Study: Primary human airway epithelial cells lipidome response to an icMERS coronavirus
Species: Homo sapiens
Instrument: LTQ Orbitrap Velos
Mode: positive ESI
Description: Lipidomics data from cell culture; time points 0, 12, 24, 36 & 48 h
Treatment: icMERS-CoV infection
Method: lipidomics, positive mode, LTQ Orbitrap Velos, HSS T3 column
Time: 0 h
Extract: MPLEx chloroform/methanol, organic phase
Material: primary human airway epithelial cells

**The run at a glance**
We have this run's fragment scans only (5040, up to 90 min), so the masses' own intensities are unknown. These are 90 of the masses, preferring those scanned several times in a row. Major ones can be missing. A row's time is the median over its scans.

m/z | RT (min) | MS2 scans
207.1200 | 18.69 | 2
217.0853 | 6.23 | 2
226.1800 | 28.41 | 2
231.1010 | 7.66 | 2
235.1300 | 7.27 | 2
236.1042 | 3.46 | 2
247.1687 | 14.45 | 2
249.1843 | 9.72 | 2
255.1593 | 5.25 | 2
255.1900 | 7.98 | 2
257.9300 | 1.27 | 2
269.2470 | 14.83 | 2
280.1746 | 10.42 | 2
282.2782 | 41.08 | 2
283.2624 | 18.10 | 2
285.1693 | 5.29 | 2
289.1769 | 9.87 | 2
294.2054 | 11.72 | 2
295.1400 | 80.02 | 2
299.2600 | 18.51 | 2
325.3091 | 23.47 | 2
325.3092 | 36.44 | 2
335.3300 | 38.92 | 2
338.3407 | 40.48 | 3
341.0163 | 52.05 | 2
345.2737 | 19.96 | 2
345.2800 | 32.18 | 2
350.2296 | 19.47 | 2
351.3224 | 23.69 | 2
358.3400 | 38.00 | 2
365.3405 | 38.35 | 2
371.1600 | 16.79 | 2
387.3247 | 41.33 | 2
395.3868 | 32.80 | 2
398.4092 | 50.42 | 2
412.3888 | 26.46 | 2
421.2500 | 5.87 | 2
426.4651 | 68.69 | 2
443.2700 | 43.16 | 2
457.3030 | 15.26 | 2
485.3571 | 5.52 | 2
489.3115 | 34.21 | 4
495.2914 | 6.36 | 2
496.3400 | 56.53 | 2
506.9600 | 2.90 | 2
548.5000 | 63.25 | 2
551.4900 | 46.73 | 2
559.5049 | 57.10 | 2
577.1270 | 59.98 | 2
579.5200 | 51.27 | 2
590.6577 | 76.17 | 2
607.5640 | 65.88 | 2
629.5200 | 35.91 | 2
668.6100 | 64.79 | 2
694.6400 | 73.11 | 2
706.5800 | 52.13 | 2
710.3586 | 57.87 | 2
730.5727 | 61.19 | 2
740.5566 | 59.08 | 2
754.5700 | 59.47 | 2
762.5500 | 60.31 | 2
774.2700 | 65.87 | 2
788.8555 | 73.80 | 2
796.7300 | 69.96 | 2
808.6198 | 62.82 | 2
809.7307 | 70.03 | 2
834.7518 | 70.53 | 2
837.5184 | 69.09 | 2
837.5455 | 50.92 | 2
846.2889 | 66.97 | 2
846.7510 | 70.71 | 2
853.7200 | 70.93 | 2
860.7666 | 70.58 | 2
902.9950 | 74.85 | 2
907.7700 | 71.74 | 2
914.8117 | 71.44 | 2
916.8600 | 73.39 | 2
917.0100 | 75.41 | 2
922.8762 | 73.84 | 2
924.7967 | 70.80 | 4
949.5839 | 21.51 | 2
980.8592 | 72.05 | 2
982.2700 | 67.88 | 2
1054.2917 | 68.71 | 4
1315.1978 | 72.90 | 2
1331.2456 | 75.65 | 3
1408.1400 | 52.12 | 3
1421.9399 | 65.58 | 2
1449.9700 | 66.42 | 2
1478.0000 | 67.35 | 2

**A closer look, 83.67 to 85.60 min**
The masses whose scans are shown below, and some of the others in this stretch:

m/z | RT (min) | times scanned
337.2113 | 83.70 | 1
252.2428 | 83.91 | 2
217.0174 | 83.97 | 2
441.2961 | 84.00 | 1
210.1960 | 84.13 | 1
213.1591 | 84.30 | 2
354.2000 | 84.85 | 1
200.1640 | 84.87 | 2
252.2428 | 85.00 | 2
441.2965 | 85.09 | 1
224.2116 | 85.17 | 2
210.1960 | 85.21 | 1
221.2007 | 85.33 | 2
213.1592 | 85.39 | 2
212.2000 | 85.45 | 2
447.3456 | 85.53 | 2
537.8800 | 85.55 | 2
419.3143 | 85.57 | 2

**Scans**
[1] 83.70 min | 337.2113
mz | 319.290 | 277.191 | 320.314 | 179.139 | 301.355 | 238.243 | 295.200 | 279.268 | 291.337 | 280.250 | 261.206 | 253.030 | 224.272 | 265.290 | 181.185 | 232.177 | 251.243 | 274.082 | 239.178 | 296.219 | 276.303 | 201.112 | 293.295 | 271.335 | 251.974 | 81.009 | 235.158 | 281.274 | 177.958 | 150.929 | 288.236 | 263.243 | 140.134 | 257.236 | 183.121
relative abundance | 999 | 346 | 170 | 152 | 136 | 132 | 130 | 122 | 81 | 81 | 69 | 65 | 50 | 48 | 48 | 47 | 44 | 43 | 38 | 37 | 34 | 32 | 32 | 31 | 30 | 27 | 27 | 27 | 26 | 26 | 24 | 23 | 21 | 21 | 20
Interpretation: Neutral losses: C2H2O to 295.200, C2H4O2 to 277.191. No formula scored well. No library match.

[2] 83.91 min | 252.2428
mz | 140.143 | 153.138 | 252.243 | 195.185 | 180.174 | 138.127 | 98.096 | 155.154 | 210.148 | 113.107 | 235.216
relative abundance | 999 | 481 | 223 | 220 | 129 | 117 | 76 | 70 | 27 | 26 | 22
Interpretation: Likely formula C15H29N3 ([M+H]+, ion C15H30N3+).
Peak formulas, by exact mass: m/z 98.096 C6H12N+ (loss of C9H18N2); m/z 138.127 C9H16N+ (loss of C6H14N2); m/z 140.143 C9H18N+ (loss of C6H12N2); m/z 153.138 C9H17N2+ (loss of C6H13N); m/z 155.154 C9H19N2+ (loss of C6H11N); m/z 180.174 C12H22N+ (loss of C3H8N2); m/z 195.185 C12H23N2+ (loss of C3H7N); m/z 252.243 precursor

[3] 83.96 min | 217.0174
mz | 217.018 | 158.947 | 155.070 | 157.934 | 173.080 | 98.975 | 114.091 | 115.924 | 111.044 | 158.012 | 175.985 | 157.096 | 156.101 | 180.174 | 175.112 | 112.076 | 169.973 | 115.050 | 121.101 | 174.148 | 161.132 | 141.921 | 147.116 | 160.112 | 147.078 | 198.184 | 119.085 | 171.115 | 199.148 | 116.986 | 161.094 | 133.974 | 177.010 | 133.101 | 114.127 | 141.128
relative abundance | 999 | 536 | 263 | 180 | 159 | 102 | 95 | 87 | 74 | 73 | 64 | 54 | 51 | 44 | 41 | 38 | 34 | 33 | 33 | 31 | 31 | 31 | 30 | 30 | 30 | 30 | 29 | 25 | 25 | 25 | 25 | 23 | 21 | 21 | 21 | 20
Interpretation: Small ions: 111.044 C6H7O2+. No formula scored well. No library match.

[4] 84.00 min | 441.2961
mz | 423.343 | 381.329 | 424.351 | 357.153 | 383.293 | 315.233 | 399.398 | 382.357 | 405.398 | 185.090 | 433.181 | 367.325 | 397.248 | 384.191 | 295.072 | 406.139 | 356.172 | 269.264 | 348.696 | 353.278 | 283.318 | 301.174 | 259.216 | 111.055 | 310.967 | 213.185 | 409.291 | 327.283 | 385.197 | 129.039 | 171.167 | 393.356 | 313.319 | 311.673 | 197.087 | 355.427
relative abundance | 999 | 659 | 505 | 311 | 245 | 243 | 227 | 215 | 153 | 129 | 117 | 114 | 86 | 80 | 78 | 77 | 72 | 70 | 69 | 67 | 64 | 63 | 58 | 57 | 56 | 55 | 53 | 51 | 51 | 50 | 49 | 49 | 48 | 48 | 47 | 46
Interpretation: Ion formula probably C26H42NaO4+. This ion alone may not settle the call. Much of the strong signal is not assigned to this ion.

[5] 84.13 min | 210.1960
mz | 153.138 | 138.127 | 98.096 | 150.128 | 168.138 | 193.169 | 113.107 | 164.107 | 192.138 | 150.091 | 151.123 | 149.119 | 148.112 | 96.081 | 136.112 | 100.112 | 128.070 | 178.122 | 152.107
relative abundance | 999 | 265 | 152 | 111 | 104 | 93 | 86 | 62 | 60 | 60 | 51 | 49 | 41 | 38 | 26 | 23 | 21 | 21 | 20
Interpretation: Likely formula C12H23N3 ([M+H]+, ion C12H24N3+).
Peak formulas, by exact mass: m/z 98.096 C6H12N+ (loss of C6H12N2); m/z 113.107 C6H13N2+ (loss of C6H11N); m/z 138.127 C9H16N+ (loss of C3H8N2); m/z 150.128 C10H16N+ (loss of C2H8N2); m/z 151.123 C9H15N2+ (loss of C3H9N); m/z 153.138 C9H17N2+ (loss of C3H7N); m/z 193.169 C12H21N2+ (loss of NH3)

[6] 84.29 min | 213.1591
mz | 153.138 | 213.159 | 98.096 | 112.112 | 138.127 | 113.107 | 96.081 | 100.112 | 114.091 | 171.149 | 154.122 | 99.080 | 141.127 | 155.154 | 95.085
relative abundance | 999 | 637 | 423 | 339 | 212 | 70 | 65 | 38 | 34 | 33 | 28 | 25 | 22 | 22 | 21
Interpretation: Likely formula C11H20N2O2 ([M+H]+, ion C11H21N2O2+).
Peak formulas, by exact mass: m/z 96.081 C6H10N+ (loss of C5H11NO2); m/z 98.096 C6H12N+ (loss of C5H9NO2); m/z 112.112 C7H14N+ (loss of C4H7NO2); m/z 113.107 C6H13N2+ (loss of C5H8O2); m/z 138.127 C9H16N+ (loss of C2H5NO2); m/z 153.138 C9H17N2+ (loss of C2H4O2); m/z 213.159 precursor

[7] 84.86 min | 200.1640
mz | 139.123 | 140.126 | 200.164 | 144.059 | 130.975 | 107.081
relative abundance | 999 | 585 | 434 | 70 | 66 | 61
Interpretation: Ion formula probably C11H22NO2+.

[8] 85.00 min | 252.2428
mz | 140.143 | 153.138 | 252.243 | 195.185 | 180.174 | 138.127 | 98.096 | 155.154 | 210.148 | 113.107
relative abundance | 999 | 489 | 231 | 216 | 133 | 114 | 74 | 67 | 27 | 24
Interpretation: Likely formula C15H29N3 ([M+H]+, ion C15H30N3+).
Peak formulas, by exact mass: m/z 98.096 C6H12N+ (loss of C9H18N2); m/z 138.127 C9H16N+ (loss of C6H14N2); m/z 140.143 C9H18N+ (loss of C6H12N2); m/z 153.138 C9H17N2+ (loss of C6H13N); m/z 155.154 C9H19N2+ (loss of C6H11N); m/z 180.174 C12H22N+ (loss of C3H8N2); m/z 195.185 C12H23N2+ (loss of C3H7N); m/z 252.243 precursor

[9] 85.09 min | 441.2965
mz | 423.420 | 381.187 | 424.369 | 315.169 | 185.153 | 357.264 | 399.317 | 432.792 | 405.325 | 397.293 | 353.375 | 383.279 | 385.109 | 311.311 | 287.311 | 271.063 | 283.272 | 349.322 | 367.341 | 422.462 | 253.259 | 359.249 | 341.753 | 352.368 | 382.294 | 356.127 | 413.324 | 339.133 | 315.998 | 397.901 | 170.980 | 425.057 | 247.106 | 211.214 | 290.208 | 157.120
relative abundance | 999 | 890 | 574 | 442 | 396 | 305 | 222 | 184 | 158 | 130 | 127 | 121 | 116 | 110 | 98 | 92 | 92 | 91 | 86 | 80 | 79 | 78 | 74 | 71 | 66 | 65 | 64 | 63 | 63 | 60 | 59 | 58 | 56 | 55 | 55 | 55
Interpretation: Ion formula probably C26H42NaO4+. This ion alone may not settle the call. Much of the strong signal is not assigned to this ion.

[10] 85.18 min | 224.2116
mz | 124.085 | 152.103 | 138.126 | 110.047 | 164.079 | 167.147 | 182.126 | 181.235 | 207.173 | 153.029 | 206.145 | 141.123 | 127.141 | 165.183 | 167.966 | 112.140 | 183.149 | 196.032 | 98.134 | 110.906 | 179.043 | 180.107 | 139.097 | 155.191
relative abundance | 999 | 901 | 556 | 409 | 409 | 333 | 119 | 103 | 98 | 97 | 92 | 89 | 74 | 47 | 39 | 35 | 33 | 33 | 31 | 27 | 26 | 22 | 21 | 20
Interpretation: The ion is C13H26N3+. This scan alone may not settle the call. Much of the strong signal is not assigned to this ion.

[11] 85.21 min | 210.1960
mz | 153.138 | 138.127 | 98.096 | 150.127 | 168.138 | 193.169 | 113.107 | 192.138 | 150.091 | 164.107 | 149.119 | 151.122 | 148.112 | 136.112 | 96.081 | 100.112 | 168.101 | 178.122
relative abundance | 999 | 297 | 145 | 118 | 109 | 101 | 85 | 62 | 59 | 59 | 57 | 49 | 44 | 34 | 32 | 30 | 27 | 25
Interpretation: Likely formula C12H23N3 ([M+H]+, ion C12H24N3+).
Peak formulas, by exact mass: m/z 98.096 C6H12N+ (loss of C6H12N2); m/z 113.107 C6H13N2+ (loss of C6H11N); m/z 138.127 C9H16N+ (loss of C3H8N2); m/z 150.127 C10H16N+ (loss of C2H8N2); m/z 151.122 C9H15N2+ (loss of C3H9N); m/z 153.138 C9H17N2+ (loss of C3H7N); m/z 193.169 C12H21N2+ (loss of NH3)

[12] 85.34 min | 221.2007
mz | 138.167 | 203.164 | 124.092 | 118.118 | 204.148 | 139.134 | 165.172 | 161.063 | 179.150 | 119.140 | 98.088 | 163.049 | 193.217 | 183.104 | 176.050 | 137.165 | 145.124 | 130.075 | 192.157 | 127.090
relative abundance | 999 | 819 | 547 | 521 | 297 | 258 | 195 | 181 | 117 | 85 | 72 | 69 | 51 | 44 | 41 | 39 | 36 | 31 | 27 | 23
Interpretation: Ion formula probably C14H25N2+. This ion alone may not settle the call. Much of the strong signal is not assigned to this ion.

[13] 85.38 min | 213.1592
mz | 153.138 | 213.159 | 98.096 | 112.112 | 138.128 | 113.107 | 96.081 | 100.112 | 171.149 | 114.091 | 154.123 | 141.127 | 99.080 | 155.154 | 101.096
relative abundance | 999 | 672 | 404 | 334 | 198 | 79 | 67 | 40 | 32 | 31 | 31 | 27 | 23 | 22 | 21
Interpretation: Likely formula C11H20N2O2 ([M+H]+, ion C11H21N2O2+).
Peak formulas, by exact mass: m/z 96.081 C6H10N+ (loss of C5H11NO2); m/z 98.096 C6H12N+ (loss of C5H9NO2); m/z 112.112 C7H14N+ (loss of C4H7NO2); m/z 113.107 C6H13N2+ (loss of C5H8O2); m/z 138.128 C9H16N+ (loss of C2H5NO2); m/z 153.138 C9H17N2+ (loss of C2H4O2); m/z 213.159 precursor

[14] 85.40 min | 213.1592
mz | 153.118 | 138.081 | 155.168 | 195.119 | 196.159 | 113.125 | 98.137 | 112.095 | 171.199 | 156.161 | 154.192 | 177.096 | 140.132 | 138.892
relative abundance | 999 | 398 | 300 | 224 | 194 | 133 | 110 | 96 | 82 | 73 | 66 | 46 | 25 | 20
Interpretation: The ion is C11H21N2O2+. This scan alone may not settle the call. Much of the strong signal is not assigned to this ion.

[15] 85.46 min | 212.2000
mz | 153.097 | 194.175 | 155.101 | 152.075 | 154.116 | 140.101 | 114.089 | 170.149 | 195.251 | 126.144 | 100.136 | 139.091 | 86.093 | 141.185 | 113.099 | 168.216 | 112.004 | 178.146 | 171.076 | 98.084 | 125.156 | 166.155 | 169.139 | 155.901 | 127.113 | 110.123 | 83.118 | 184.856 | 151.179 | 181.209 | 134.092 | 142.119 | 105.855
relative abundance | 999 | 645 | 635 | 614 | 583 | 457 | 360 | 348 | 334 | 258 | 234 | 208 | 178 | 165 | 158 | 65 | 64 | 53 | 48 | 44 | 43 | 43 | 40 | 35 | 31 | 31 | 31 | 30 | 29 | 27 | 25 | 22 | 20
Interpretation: Ion formula probably C13H26NO+. Much of the strong signal is not assigned to this ion.

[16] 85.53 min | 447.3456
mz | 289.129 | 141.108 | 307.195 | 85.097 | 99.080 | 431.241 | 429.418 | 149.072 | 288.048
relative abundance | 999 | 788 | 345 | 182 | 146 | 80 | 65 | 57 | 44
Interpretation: Ion formula probably C28H47O4+. Much of the strong signal is not assigned to this ion.

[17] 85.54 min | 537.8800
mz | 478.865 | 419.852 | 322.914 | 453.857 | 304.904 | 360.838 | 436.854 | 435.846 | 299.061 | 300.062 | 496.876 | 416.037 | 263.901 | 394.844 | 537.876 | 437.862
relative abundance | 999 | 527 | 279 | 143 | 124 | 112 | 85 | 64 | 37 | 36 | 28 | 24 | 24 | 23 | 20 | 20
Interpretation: Reads as inorganic or metal-containing ion.

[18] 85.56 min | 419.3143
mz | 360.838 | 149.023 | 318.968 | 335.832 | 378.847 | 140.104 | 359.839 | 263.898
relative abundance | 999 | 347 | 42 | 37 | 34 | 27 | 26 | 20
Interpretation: Likely formula C26H42O4 ([M+H]+, ion C26H43O4+). Much of the strong signal is not assigned to this ion.

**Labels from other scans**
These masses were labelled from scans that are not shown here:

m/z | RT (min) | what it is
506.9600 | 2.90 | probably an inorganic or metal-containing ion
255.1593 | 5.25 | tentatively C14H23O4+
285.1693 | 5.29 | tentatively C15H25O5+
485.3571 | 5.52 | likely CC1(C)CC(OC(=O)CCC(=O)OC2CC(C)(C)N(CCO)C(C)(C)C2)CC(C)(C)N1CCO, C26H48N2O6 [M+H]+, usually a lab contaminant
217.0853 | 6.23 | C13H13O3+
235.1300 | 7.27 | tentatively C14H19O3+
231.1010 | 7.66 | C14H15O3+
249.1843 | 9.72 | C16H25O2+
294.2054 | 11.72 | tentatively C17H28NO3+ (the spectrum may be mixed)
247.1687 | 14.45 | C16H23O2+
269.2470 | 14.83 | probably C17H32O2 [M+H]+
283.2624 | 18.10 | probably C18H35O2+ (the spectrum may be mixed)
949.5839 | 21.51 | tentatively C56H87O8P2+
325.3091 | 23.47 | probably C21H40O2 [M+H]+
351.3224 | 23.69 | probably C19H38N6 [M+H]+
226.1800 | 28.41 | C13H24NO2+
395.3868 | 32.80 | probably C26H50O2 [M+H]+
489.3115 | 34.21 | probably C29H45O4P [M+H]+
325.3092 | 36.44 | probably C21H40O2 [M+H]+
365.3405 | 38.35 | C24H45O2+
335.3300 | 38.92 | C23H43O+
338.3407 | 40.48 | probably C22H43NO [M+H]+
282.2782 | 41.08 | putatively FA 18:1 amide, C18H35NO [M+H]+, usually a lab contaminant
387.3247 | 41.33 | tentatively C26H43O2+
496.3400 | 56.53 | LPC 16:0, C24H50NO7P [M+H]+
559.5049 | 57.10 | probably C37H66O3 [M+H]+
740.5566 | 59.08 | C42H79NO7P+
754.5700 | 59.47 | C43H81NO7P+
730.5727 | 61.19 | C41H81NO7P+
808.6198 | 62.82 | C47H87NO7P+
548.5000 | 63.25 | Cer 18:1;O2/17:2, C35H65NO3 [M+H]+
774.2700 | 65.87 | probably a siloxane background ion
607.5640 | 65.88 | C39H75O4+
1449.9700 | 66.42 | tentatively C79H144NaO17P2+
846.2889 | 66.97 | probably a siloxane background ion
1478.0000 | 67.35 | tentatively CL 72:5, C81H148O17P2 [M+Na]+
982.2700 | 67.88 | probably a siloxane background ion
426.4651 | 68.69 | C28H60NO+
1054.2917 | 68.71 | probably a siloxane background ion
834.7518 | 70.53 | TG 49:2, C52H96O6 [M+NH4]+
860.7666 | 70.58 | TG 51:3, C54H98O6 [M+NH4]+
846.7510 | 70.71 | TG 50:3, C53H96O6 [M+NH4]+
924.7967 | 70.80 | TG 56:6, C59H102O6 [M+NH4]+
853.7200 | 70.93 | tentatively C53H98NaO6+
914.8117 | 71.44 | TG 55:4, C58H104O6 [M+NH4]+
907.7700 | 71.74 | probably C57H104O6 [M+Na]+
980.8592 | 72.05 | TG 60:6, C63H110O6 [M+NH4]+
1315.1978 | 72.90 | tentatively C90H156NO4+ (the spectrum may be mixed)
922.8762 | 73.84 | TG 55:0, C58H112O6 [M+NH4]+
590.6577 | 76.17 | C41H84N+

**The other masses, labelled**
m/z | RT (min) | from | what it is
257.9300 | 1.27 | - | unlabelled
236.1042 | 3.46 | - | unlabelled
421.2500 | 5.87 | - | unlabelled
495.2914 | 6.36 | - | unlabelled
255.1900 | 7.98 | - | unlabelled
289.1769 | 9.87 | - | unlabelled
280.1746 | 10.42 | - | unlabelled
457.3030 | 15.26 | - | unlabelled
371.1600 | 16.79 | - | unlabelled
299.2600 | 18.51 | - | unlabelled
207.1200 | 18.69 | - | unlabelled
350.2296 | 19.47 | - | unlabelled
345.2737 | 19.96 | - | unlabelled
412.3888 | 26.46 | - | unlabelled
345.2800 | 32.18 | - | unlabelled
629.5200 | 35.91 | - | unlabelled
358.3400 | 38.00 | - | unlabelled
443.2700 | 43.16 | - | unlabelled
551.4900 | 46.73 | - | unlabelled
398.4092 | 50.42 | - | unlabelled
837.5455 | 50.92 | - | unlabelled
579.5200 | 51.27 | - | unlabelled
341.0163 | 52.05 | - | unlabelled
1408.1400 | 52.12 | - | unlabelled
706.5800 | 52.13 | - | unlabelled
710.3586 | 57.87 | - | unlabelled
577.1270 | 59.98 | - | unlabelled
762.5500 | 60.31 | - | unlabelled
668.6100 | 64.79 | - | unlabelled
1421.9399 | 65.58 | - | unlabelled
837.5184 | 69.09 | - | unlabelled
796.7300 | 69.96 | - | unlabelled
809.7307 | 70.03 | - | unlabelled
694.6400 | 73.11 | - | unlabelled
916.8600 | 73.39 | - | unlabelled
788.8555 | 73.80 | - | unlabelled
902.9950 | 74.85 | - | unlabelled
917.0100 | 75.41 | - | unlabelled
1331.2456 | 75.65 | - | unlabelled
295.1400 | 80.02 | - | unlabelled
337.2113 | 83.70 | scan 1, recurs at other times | unlabelled (perhaps background, or a peak's tail)
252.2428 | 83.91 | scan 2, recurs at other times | probably C15H29N3 [M+H]+ (perhaps background, or a peak's tail)
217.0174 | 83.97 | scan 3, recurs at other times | unlabelled (perhaps background, or a peak's tail)
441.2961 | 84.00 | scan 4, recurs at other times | tentatively C26H42NaO4+ (the spectrum may be mixed) (perhaps background, or a peak's tail)
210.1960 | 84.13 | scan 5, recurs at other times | probably C12H23N3 [M+H]+ (perhaps background, or a peak's tail)
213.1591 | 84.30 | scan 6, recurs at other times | probably C11H20N2O2 [M+H]+ (perhaps background, or a peak's tail)
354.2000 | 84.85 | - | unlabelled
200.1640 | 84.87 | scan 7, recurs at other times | tentatively C11H22NO2+ (perhaps background, or a peak's tail)
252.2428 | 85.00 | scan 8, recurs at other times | probably C15H29N3 [M+H]+ (perhaps background, or a peak's tail)
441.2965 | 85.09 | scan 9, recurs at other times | tentatively C26H42NaO4+ (the spectrum may be mixed) (perhaps background, or a peak's tail)
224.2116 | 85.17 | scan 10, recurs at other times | probably C13H26N3+ (the spectrum may be mixed) (perhaps background, or a peak's tail)
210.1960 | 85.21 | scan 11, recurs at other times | probably C12H23N3 [M+H]+ (perhaps background, or a peak's tail)
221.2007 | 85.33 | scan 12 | tentatively C14H25N2+ (the spectrum may be mixed)
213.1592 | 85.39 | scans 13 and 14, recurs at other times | probably C11H20N2O2 [M+H]+ (perhaps background, or a peak's tail)
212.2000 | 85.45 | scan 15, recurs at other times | tentatively C13H26NO+ (the spectrum may be mixed) (perhaps background, or a peak's tail)
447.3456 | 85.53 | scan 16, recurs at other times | tentatively C28H47O4+ (the spectrum may be mixed) (perhaps background, or a peak's tail)
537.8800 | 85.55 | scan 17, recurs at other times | probably an inorganic or metal-containing ion (perhaps background, or a peak's tail)
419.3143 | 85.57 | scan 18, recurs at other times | probably C26H42O4 [M+H]+ (the spectrum may be mixed) (perhaps background, or a peak's tail)